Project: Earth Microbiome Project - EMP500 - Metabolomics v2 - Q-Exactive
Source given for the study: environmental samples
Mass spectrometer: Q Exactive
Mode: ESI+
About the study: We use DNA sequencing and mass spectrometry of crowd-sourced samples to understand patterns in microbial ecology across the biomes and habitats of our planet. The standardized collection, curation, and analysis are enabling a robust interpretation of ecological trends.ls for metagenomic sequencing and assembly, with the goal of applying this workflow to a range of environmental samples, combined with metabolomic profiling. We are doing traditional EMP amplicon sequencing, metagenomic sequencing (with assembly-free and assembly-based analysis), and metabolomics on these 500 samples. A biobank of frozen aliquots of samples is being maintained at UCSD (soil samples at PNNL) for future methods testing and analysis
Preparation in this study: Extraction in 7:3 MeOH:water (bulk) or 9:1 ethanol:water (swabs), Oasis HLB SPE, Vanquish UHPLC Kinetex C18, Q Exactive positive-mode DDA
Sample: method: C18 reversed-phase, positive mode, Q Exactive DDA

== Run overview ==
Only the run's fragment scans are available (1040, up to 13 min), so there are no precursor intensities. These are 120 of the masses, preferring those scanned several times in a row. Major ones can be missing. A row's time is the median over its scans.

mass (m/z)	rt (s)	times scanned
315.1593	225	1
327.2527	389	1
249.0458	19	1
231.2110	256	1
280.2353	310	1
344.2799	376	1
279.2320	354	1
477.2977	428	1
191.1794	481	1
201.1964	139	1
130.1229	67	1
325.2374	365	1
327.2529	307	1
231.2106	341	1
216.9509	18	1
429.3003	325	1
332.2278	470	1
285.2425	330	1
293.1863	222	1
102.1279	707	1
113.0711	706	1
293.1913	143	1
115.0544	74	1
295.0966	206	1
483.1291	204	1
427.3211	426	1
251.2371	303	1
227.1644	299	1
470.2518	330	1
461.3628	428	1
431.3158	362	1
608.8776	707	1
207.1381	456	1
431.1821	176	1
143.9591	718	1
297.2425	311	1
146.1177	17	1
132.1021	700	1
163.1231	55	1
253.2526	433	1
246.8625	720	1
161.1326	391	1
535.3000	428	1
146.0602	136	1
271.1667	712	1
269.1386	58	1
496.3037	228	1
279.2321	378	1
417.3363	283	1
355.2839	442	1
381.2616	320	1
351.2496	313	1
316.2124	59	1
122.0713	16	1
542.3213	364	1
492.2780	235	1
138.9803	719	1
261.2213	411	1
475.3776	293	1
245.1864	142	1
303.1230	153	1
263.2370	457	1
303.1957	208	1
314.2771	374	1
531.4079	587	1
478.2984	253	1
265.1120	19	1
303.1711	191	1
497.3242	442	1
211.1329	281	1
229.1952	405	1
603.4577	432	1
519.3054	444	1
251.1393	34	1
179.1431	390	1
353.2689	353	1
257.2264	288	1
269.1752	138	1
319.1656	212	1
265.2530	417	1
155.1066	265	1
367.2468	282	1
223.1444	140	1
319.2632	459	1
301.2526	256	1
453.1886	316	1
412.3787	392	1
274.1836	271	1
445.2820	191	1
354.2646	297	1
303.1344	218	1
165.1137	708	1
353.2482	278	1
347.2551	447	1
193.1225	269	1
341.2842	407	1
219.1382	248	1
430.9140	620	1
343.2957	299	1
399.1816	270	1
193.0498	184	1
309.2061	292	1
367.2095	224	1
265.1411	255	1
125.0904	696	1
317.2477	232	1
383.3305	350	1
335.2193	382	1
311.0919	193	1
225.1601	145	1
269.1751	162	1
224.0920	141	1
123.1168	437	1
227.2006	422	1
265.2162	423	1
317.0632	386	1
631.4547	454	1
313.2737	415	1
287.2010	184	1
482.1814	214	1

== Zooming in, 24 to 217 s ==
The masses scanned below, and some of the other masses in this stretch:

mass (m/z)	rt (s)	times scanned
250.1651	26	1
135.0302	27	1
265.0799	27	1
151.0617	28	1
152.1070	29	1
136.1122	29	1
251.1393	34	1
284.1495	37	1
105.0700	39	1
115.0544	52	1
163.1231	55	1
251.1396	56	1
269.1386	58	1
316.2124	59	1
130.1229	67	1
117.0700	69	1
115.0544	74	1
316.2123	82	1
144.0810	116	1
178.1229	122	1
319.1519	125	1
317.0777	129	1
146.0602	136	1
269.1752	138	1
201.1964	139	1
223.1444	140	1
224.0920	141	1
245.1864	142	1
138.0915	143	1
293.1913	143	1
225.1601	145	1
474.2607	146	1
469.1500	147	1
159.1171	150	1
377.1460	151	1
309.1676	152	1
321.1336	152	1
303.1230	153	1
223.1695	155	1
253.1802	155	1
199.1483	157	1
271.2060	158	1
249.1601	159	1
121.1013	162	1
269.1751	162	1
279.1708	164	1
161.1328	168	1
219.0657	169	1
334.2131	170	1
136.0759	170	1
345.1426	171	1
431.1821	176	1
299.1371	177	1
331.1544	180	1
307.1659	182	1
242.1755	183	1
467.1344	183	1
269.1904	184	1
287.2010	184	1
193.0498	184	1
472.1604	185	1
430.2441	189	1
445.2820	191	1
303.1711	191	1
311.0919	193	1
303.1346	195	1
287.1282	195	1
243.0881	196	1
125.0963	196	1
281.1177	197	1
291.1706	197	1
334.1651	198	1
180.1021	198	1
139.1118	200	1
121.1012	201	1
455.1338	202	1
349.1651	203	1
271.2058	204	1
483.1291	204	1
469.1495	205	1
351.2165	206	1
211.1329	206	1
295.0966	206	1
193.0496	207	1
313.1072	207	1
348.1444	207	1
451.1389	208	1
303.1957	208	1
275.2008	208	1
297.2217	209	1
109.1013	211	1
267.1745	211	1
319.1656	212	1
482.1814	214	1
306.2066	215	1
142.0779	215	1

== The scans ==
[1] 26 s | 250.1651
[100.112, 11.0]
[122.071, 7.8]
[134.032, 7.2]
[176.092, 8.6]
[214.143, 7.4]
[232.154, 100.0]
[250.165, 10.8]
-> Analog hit: *NC(C=O)C(O)C(O)C(O)CO with * = one 10:1 alkyl chain | [M+H]+ | delta -68.0626 | -C5H8. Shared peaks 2, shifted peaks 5. Likely C11H23NO5, observed as [M+H]+. The formula is firmer than the structure.
Assigned peaks:
- 100.112 C6H14N+
- 176.092 C7H14NO4+ (C4H10O lost)
- 214.143 C11H20NO3+ (2 H2O lost)
- 232.154 C11H22NO4+ (H2O lost)
- 250.165 C11H24NO5+ (precursor)

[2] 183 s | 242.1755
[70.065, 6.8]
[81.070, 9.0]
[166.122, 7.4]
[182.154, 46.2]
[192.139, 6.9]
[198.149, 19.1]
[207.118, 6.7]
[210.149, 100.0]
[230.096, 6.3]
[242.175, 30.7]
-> Composition C13H24NO3+; not identified further. (p = 0.99).
Assigned peaks:
- 70.065 C4H8N+
- 81.070 C6H9+
- 166.122 C10H16NO+ (C3H8O2 lost)
- 182.154 C11H20NO+ (C2H4O2 lost)
- 192.139 C12H18NO+
- 198.149 C11H20NO2+ (C2H4O lost)
- 210.149 C12H20NO2+ (CH4O lost)
- 242.175 C13H24NO3+ (precursor)

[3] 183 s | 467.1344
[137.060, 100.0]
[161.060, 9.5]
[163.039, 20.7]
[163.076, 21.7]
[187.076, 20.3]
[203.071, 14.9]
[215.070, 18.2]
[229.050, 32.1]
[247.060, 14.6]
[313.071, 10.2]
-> Composition C25H23O9+; not identified further. (p = 0.98).
Assigned peaks:
- 137.060 C8H9O2+
- 161.060 C10H9O2+
- 163.039 C9H7O3+
- 163.076 C10H11O2+
- 187.076 C12H11O2+
- 203.071 C12H11O3+
- 215.070 C13H11O3+
- 229.050 C13H9O4+
- 247.060 C13H11O5+
- 313.071 C17H13O6+

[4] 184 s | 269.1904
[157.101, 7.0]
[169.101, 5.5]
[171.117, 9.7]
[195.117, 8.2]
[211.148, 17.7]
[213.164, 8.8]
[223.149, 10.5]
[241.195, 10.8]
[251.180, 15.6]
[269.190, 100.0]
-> Composition C19H25O+; not identified further. (p = 1.00).
Assigned peaks:
- 157.101 C12H13+
- 169.101 C13H13+
- 171.117 C13H15+ (C6H10O lost)
- 195.117 C15H15+ (C4H10O lost)
- 211.148 C16H19+ (C3H6O lost)
- 213.164 C16H21+ (C3H4O lost)
- 223.149 C17H19+ (C2H6O lost)
- 241.195 C18H25+ (CO lost)
- 251.180 C19H23+ (H2O lost)
- 269.190 C19H25O+ (precursor)

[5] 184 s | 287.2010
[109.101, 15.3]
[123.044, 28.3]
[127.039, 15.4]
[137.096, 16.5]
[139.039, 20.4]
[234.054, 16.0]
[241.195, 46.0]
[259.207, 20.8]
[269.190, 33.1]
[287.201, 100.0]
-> Composition C19H27O2+; not identified further. (p = 0.99).
Assigned peaks:
- 109.101 C8H13+
- 123.044 C7H7O2+
- 137.096 C9H13O+
- 241.195 C18H25+ (CH2O2 lost)
- 259.207 C18H27O+ (CO lost)
- 269.190 C19H25O+ (H2O lost)
- 287.201 C19H27O2+ (precursor)

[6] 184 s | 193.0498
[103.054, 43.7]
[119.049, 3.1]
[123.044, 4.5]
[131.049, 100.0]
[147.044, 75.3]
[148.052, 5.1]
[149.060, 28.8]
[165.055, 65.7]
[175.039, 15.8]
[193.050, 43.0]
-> Composition C10H9O4+; not identified further. (p = 1.00).
Assigned peaks:
- 103.054 C8H7+ (C2H2O4 lost)
- 123.044 C7H7O2+ (C3H2O2 lost)
- 131.049 C9H7O+ (CH2O3 lost)
- 147.044 C9H7O2+ (CH2O2 lost)
- 149.060 C9H9O2+ (CO2 lost)
- 165.055 C9H9O3+ (CO lost)
- 175.039 C10H7O3+ (H2O lost)
- 193.050 C10H9O4+ (precursor)

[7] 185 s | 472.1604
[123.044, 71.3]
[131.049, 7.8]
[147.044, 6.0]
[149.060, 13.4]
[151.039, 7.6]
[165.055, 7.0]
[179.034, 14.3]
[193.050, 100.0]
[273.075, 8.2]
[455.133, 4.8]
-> Ion formula probably C24H26NO9+. (p = 0.65).
Assigned peaks:
- 123.044 C7H7O2+
- 131.049 C9H7O+
- 147.044 C9H7O2+
- 149.060 C9H9O2+
- 151.039 C8H7O3+
- 165.055 C9H9O3+
- 179.034 C9H7O4+
- 193.050 C10H9O4+
- 455.133 C24H23O9+ (NH3 lost)

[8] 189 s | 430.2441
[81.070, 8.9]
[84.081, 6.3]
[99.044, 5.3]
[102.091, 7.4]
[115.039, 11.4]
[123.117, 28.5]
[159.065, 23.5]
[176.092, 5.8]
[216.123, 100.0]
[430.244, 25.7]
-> Composition C21H36NO8+; not identified further. (p = 0.99).
Assigned peaks:
- 81.070 C6H9+
- 84.081 C5H10N+
- 99.044 C5H7O2+
- 102.091 C5H12NO+
- 115.039 C5H7O3+
- 123.117 C9H15+
- 159.065 C7H11O4+
- 176.092 C7H14NO4+
- 216.123 C10H18NO4+
- 430.244 C21H36NO8+ (precursor)

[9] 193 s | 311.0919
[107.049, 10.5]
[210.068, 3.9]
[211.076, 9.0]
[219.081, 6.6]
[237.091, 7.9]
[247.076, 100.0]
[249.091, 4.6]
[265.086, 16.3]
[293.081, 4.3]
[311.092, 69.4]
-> Ion C18H15O5+, likely [M+H]+ of C18H14O5; structure open. (p = 0.97).
Assigned peaks:
- 107.049 C7H7O+
- 211.076 C14H11O2+
- 219.081 C16H11O+ (C2H4O4 lost)
- 237.091 C16H13O2+ (C2H2O3 lost)
- 247.076 C17H11O2+ (CH2O2 + H2O lost)
- 249.091 C17H13O2+ (CH2O3 lost)
- 265.086 C17H13O3+ (CH2O2 lost)
- 293.081 C18H13O4+ (H2O lost)
- 311.092 C18H15O5+ (precursor)

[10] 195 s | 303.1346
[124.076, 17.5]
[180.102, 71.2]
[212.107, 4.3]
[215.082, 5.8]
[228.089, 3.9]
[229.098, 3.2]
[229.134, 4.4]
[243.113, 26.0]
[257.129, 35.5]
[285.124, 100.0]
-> Ion formula probably C16H19N2O4+. (p = 0.53).
Assigned peaks:
- 124.076 C7H10NO+
- 180.102 C10H14NO2+
- 212.107 C14H14NO+ (C2H5NO3 lost)
- 215.082 C12H11N2O2+ (C4H8O2 lost)
- 229.134 C14H17N2O+ (C2H2O3 lost)
- 243.113 C14H15N2O2+ (C2H4O2 lost)
- 257.129 C15H17N2O2+ (CH2O2 lost)
- 285.124 C16H17N2O3+ (H2O lost)

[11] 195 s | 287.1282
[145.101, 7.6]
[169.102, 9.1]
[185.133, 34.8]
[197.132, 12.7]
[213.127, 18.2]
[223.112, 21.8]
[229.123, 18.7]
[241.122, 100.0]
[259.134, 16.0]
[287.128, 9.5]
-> Composition C17H19O4+; not identified further. (p = 0.96).
Assigned peaks:
- 145.101 C11H13+
- 169.102 C13H13+
- 185.133 C14H17+
- 197.132 C15H17+ (C2H2O4 lost)
- 213.127 C15H17O+ (C2H2O3 lost)
- 223.112 C16H15O+ (CH2O2 + H2O lost)
- 229.123 C15H17O2+ (C2H2O2 lost)
- 241.122 C16H17O2+ (CH2O2 lost)
- 259.134 C16H19O3+ (CO lost)
- 287.128 C17H19O4+ (precursor)

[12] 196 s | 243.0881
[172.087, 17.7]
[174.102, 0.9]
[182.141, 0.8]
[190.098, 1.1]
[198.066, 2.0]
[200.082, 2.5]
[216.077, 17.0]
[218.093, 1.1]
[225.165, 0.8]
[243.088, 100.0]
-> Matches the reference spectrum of lumichrome. Formula C12H10N4O2, ion [M+H]+, structure c1(O)nc(O)nc2nc3cc(C)c(C)cc3nc12.
Assigned peaks:
- 172.087 C10H10N3+ (C2HNO2 lost)
- 198.066 C11H8N3O+ (CH3NO lost)
- 200.082 C11H10N3O+ (HNCO lost)
- 216.077 C11H10N3O2+ (HCN lost)
- 243.088 C12H11N4O2+ (precursor)

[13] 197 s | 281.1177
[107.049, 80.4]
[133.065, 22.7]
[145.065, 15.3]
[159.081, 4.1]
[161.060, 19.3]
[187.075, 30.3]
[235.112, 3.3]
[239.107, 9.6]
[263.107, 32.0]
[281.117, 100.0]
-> Composition C18H17O3+; not identified further. (p = 1.00).
Assigned peaks:
- 107.049 C7H7O+
- 133.065 C9H9O+
- 145.065 C10H9O+
- 159.081 C11H11O+
- 161.060 C10H9O2+
- 187.075 C12H11O2+ (C6H6O lost)
- 235.112 C17H15O+ (CH2O2 lost)
- 239.107 C16H15O2+ (C2H2O lost)
- 263.107 C18H15O2+ (H2O lost)
- 281.117 C18H17O3+ (precursor)

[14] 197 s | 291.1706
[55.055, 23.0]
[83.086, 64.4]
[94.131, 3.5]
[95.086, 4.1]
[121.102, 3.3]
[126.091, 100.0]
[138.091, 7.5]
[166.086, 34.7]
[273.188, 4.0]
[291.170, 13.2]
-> Ion formula probably C16H23N2O3+. (p = 0.68).
Assigned peaks:
- 55.055 C4H7+
- 83.086 C6H11+
- 95.086 C7H11+
- 126.091 C7H12NO+
- 138.091 C8H12NO+
- 166.086 C9H12NO2+
- 291.170 C16H23N2O3+ (precursor)

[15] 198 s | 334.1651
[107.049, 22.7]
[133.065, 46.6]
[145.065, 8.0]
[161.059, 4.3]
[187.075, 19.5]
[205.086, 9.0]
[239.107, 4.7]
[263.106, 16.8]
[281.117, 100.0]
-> Composition C18H24NO5+; not identified further. (p = 1.00).
Assigned peaks:
- 107.049 C7H7O+
- 133.065 C9H9O+
- 145.065 C10H9O+
- 161.059 C10H9O2+
- 187.075 C12H11O2+
- 205.086 C12H13O3+
- 239.107 C16H15O2+
- 263.106 C18H15O2+
- 281.117 C18H17O3+ (2 H2O + NH3 lost)

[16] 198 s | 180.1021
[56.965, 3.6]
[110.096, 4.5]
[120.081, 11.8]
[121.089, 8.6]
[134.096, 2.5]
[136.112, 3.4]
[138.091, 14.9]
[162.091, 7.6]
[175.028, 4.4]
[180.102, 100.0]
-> Composition C10H14NO2+; not identified further. (p = 0.99).
Assigned peaks:
- 110.096 C7H12N+ (C3H2O2 lost)
- 120.081 C8H10N+ (C2H4O2 lost)
- 134.096 C9H12N+ (CH2O2 lost)
- 136.112 C9H14N+ (CO2 lost)
- 138.091 C8H12NO+ (C2H2O lost)
- 162.091 C10H12NO+ (H2O lost)
- 180.102 C10H14NO2+ (precursor)

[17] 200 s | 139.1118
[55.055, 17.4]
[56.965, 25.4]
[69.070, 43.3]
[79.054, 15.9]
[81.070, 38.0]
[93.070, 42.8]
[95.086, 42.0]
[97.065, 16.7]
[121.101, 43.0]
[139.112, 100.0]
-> Composition C9H15O+; not identified further. (p = 1.00).
Assigned peaks:
- 55.055 C4H7+ (C5H8O lost)
- 69.070 C5H9+ (C4H6O lost)
- 79.054 C6H7+ (C3H8O lost)
- 81.070 C6H9+ (C3H6O lost)
- 93.070 C7H9+ (C2H6O lost)
- 95.086 C7H11+ (C2H4O lost)
- 97.065 C6H9O+ (C3H6 lost)
- 139.112 C9H15O+ (precursor)

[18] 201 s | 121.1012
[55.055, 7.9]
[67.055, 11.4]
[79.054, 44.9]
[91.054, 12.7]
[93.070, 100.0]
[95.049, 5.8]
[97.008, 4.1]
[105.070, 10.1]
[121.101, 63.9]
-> Composition C9H13+; not identified further. (p = 1.00).
Assigned peaks:
- 55.055 C4H7+ (C5H6 lost)
- 67.055 C5H7+ (C4H6 lost)
- 79.054 C6H7+ (C3H6 lost)
- 91.054 C7H7+ (C2H6 lost)
- 93.070 C7H9+ (C2H4 lost)
- 105.070 C8H9+ (CH4 lost)

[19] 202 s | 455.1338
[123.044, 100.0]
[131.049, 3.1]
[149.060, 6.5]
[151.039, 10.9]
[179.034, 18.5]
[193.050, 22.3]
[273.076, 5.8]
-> Ion formula probably C24H23O9+. (p = 0.78).
Assigned peaks:
- 123.044 C7H7O2+
- 149.060 C9H9O2+
- 151.039 C8H7O3+
- 179.034 C9H7O4+
- 193.050 C10H9O4+
- 273.076 C15H13O5+

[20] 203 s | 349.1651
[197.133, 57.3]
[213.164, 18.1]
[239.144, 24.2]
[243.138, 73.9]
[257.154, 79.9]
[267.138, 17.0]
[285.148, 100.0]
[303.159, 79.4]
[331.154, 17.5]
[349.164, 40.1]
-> Ion C19H25O6+, likely [M+H]+ of C19H24O6; structure open. (p = 0.88).
Assigned peaks:
- 197.133 C15H17+
- 213.164 C16H21+
- 239.144 C17H19O+
- 243.138 C16H19O2+
- 257.154 C17H21O2+ (C2H4O4 lost)
- 267.138 C18H19O2+
- 285.148 C18H21O3+ (CH2O2 + H2O lost)
- 303.159 C18H23O4+ (CH2O2 lost)
- 331.154 C19H23O5+ (H2O lost)
- 349.164 C19H25O6+ (precursor)

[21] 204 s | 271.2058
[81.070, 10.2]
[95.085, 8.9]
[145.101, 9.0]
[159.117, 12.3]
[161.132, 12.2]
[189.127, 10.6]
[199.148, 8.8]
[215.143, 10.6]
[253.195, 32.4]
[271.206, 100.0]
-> Composition C19H27O+; not identified further. (p = 1.00).
Assigned peaks:
- 81.070 C6H9+
- 95.085 C7H11+
- 145.101 C11H13+
- 159.117 C12H15+
- 161.132 C12H17+
- 189.127 C13H17O+ (C6H10 lost)
- 199.148 C15H19+ (C4H8O lost)
- 215.143 C15H19O+ (C4H8 lost)
- 253.195 C19H25+ (H2O lost)
- 271.206 C19H27O+ (precursor)

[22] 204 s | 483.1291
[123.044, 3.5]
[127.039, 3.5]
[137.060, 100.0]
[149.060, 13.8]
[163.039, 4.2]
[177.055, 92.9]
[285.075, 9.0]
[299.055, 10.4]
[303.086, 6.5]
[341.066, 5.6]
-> Ion C25H23O10+, likely [M+H]+ of C25H22O10; structure open. (p = 0.96).
Assigned peaks:
- 137.060 C8H9O2+
- 149.060 C9H9O2+
- 163.039 C9H7O3+
- 177.055 C10H9O3+
- 285.075 C16H13O5+
- 299.055 C16H11O6+
- 303.086 C16H15O6+
- 341.066 C18H13O7+

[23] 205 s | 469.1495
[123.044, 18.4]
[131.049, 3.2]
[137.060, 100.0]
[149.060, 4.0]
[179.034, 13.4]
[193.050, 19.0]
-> Precursor ion composition C25H25O9+; no structure assigned.
Assigned peaks:
- 123.044 C7H7O2+
- 137.060 C8H9O2+
- 179.034 C9H7O4+
- 193.050 C10H9O4+

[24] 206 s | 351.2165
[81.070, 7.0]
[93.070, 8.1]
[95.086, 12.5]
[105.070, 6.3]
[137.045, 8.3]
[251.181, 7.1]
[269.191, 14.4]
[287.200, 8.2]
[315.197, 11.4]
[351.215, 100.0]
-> Composition C20H31O5+; not identified further. (p = 0.99).
Assigned peaks:
- 81.070 C6H9+
- 93.070 C7H9+
- 95.086 C7H11+
- 105.070 C8H9+
- 137.045 C4H9O5+
- 251.181 C19H23+
- 269.191 C19H25O+
- 287.200 C19H27O2+ (CH2O2 + H2O lost)
- 315.197 C20H27O3+ (2 H2O lost)
- 351.215 C20H31O5+ (precursor)
Possible structures for C20H30O5 [M+H]+ (probability):
- 0.05 C=C1CC23CC1C(O)CC2C1(C)CCCC(C)(C(=O)O)C1C(O)C3O
- 0.05 CC12CC3(CCC4C(C)(C(=O)O)CCCC4(C)C3C(O)C1O)CC2=O
- 0.05 C=C1C2CC3(CCC4C(C)(C(=O)O)CCCC4(C)C3C(O)C2O)C1O
- 0.03 CC12CCC3C4(C)CCCC(C)(C(=O)O)C4CC(O)C3(C1)C(O)C2=O
- 0.82 none of these

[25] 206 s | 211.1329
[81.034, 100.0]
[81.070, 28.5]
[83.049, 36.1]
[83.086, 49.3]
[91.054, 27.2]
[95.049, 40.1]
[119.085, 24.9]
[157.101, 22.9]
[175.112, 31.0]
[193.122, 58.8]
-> Composition C12H19O3+; not identified further. (p = 1.00).
Assigned peaks:
- 81.034 C5H5O+
- 81.070 C6H9+
- 83.049 C5H7O+
- 83.086 C6H11+
- 91.054 C7H7+
- 95.049 C6H7O+
- 119.085 C9H11+ (C3H8O3 lost)
- 157.101 C12H13+ (3 H2O lost)
- 175.112 C12H15O+ (2 H2O lost)
- 193.122 C12H17O2+ (H2O lost)

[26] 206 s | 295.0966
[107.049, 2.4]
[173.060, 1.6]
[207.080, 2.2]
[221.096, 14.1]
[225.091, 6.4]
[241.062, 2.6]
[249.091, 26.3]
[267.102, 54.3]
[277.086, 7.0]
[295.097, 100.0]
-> Composition C18H15O4+; not identified further. (p = 1.00).
Assigned peaks:
- 107.049 C7H7O+
- 207.080 C15H11O+ (C3H4O3 lost)
- 221.096 C16H13O+ (C2H2O3 lost)
- 225.091 C15H13O2+ (C3H2O2 lost)
- 249.091 C17H13O2+ (CH2O2 lost)
- 267.102 C17H15O3+ (CO lost)
- 277.086 C18H13O3+ (H2O lost)
- 295.097 C18H15O4+ (precursor)

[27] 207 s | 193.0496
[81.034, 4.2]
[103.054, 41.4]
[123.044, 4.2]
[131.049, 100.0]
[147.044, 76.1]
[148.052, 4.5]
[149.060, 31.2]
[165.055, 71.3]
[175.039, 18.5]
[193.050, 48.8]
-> Composition C10H9O4+; not identified further. (p = 1.00).
Assigned peaks:
- 81.034 C5H5O+
- 103.054 C8H7+ (C2H2O4 lost)
- 123.044 C7H7O2+ (C3H2O2 lost)
- 131.049 C9H7O+ (CH2O3 lost)
- 147.044 C9H7O2+ (CH2O2 lost)
- 149.060 C9H9O2+ (CO2 lost)
- 165.055 C9H9O3+ (CO lost)
- 175.039 C10H7O3+ (H2O lost)
- 193.050 C10H9O4+ (precursor)

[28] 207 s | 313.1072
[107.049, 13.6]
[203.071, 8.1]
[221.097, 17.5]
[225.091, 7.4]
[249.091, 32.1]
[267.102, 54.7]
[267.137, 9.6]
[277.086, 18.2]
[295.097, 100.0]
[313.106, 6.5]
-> Ion C18H17O5+, likely [M+H]+ of C18H16O5; structure open. (p = 0.87).
Assigned peaks:
- 107.049 C7H7O+
- 203.071 C12H11O3+
- 221.097 C16H13O+ (C2H4O4 lost)
- 225.091 C15H13O2+ (C3H4O3 lost)
- 249.091 C17H13O2+ (CH2O2 + H2O lost)
- 267.102 C17H15O3+ (CH2O2 lost)
- 277.086 C18H13O3+ (2 H2O lost)
- 295.097 C18H15O4+ (H2O lost)
- 313.106 C18H17O5+ (precursor)

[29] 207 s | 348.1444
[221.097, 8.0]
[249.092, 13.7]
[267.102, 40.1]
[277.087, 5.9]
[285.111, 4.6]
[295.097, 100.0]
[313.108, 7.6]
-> Composition C18H22NO6+; not identified further. (p = 0.99).
Assigned peaks:
- 221.097 C16H13O+
- 249.092 C17H13O2+
- 267.102 C17H15O3+
- 295.097 C18H15O4+ (2 H2O + NH3 lost)
- 313.108 C18H17O5+ (H2O + NH3 lost)

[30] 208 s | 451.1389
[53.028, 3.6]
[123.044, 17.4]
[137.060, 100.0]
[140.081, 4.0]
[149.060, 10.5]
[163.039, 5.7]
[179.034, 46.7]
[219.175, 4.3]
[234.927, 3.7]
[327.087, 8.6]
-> Precursor ion composition C25H23O8+; no structure assigned.
Assigned peaks:
- 123.044 C7H7O2+
- 137.060 C8H9O2+
- 149.060 C9H9O2+
- 163.039 C9H7O3+
- 179.034 C9H7O4+
- 327.087 C18H15O6+

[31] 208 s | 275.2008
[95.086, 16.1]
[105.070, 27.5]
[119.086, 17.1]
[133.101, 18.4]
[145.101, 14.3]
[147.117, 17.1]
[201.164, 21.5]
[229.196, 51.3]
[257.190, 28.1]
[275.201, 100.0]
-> Composition C18H27O2+; not identified further. (p = 1.00).
Assigned peaks:
- 95.086 C7H11+
- 105.070 C8H9+
- 119.086 C9H11+
- 133.101 C10H13+
- 145.101 C11H13+
- 147.117 C11H15+
- 201.164 C15H21+ (C3H6O2 lost)
- 229.196 C17H25+ (CH2O2 lost)
- 257.190 C18H25O+ (H2O lost)
- 275.201 C18H27O2+ (precursor)

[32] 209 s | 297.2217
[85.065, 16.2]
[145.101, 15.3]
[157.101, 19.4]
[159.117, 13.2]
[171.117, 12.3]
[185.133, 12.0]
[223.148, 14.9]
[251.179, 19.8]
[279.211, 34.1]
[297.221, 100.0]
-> Composition C21H29O+; not identified further. (p = 1.00).
Assigned peaks:
- 85.065 C5H9O+
- 145.101 C11H13+
- 157.101 C12H13+
- 159.117 C12H15+
- 171.117 C13H15+
- 185.133 C14H17+
- 223.148 C17H19+ (C4H10O lost)
- 251.179 C19H23+ (C2H6O lost)
- 279.211 C21H27+ (H2O lost)
- 297.221 C21H29O+ (precursor)

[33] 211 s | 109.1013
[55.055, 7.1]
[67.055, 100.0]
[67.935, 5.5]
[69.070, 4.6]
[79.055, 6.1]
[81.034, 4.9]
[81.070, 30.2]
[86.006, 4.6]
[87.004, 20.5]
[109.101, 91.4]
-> Composition C8H13+; not identified further. (p = 1.00).
Assigned peaks:
- 55.055 C4H7+ (C4H6 lost)
- 67.055 C5H7+ (C3H6 lost)
- 69.070 C5H9+ (C3H4 lost)
- 79.055 C6H7+ (C2H6 lost)
- 81.070 C6H9+ (C2H4 lost)
- 109.101 C8H13+ (precursor)

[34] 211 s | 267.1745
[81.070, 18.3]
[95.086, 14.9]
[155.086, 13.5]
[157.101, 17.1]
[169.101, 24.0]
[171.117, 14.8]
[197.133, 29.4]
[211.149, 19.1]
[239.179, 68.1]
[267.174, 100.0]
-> Composition C19H23O+; not identified further. (p = 1.00).
Assigned peaks:
- 81.070 C6H9+
- 95.086 C7H11+
- 155.086 C12H11+
- 157.101 C12H13+
- 169.101 C13H13+ (C6H10O lost)
- 171.117 C13H15+ (C6H8O lost)
- 197.133 C15H17+ (C4H6O lost)
- 211.149 C16H19+ (C3H4O lost)
- 239.179 C18H23+ (CO lost)
- 267.174 C19H23O+ (precursor)

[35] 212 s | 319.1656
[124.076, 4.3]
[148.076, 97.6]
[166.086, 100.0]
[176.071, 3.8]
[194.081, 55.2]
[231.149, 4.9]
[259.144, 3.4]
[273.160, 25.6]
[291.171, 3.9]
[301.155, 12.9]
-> Ion C17H23N2O4+, likely [M+H]+ of C17H22N2O4; structure open. (p = 0.95).
Assigned peaks:
- 124.076 C7H10NO+
- 148.076 C9H10NO+
- 166.086 C9H12NO2+
- 194.081 C10H12NO3+
- 231.149 C14H19N2O+ (C3H4O3 lost)
- 273.160 C16H21N2O2+ (CH2O2 lost)
- 301.155 C17H21N2O3+ (H2O lost)

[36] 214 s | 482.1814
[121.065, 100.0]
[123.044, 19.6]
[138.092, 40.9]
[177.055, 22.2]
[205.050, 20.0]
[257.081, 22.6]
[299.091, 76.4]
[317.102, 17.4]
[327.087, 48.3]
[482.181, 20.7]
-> Ion formula probably C26H28NO8+. This ion alone may not settle the call. (p = 0.62).
Assigned peaks:
- 121.065 C8H9O+
- 123.044 C7H7O2+
- 138.092 C8H12NO+
- 177.055 C10H9O3+
- 205.050 C11H9O4+
- 257.081 C15H13O4+
- 299.091 C17H15O5+
- 317.102 C17H17O6+
- 327.087 C18H15O6+
- 482.181 C26H28NO8+ (precursor)

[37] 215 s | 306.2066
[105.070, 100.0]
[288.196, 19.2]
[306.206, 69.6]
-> Ion C18H28NO3+, likely [M+H]+ of C18H27NO3; structure open. (p = 0.87).
Assigned peaks:
- 105.070 C8H9+
- 288.196 C18H26NO2+ (H2O lost)
- 306.206 C18H28NO3+ (precursor)

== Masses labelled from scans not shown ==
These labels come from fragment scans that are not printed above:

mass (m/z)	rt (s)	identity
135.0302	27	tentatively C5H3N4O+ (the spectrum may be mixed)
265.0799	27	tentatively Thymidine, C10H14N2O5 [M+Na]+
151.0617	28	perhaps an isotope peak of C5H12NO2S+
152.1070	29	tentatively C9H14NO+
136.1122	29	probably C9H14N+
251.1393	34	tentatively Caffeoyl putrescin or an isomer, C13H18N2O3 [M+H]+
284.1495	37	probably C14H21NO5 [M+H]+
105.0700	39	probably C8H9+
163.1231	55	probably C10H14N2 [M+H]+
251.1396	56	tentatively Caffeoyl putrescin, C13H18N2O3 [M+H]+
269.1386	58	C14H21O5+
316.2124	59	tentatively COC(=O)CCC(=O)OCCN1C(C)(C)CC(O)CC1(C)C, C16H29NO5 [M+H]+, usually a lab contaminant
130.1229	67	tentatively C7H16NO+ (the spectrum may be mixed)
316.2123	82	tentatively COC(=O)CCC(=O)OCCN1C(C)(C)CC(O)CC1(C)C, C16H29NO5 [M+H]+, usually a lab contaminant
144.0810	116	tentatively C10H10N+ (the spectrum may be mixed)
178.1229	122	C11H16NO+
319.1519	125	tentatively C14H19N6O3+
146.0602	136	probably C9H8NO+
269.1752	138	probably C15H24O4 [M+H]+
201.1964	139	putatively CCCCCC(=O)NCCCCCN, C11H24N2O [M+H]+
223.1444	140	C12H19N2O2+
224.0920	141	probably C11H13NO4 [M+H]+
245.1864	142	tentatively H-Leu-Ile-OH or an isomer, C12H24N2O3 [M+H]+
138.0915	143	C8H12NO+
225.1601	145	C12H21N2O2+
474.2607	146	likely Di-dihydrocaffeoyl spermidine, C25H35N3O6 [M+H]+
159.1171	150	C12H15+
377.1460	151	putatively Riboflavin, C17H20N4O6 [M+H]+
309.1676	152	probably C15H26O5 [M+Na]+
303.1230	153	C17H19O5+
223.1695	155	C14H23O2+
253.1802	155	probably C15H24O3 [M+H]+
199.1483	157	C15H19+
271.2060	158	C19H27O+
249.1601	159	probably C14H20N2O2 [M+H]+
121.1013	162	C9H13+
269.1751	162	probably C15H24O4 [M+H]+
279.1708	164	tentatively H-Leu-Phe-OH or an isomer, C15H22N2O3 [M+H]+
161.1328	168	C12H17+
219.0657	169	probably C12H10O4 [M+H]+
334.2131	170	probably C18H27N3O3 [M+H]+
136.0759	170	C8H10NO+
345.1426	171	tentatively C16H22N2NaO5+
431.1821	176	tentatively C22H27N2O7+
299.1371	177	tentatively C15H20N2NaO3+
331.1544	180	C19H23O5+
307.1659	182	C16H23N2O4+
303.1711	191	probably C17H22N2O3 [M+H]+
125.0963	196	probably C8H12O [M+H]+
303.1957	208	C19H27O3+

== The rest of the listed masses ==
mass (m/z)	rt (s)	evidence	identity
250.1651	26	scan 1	probably C11H23NO5 [M+H]+
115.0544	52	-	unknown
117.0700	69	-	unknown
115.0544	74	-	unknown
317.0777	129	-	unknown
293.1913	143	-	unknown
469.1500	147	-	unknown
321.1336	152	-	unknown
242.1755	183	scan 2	C13H24NO3+
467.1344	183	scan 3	C25H23O9+
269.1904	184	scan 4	C19H25O+
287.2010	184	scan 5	C19H27O2+
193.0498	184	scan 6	C10H9O4+
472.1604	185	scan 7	tentatively C24H26NO9+
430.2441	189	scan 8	C21H36NO8+
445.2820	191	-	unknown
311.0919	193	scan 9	probably C18H14O5 [M+H]+
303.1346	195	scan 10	tentatively C16H19N2O4+
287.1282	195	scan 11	C17H19O4+
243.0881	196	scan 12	putatively lumichrome, C12H10N4O2 [M+H]+
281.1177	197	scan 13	C18H17O3+
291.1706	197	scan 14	tentatively C16H23N2O3+
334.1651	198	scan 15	C18H24NO5+
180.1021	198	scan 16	C10H14NO2+
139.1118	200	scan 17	C9H15O+
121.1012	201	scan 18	C9H13+
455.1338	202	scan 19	tentatively C24H23O9+
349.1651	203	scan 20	probably C19H24O6 [M+H]+
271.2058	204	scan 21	C19H27O+
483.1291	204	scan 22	probably C25H22O10 [M+H]+
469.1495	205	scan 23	C25H25O9+
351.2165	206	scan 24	C20H31O5+
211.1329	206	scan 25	C12H19O3+
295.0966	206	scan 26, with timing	probably [M+H-H2O]+ of the molecule that gives 313.1072 (C18H16O5)
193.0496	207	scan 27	C10H9O4+
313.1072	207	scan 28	probably C18H16O5 [M+H]+
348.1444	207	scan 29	C18H22NO6+
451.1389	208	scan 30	C25H23O8+
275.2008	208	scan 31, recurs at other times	C18H27O2+ (perhaps background, or a peak's tail)
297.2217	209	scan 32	C21H29O+
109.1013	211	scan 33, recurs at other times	C8H13+ (perhaps background, or a peak's tail)
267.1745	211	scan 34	C19H23O+
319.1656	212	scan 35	probably C17H22N2O4 [M+H]+
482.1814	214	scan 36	tentatively C26H28NO8+
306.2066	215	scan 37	probably C18H27NO3 [M+H]+
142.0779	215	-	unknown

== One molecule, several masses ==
- At 207 s, 2 masses probably come from one molecule, C18H16O5: 313.1072 [M+H]+ and 295.0966 [M+H-H2O]+.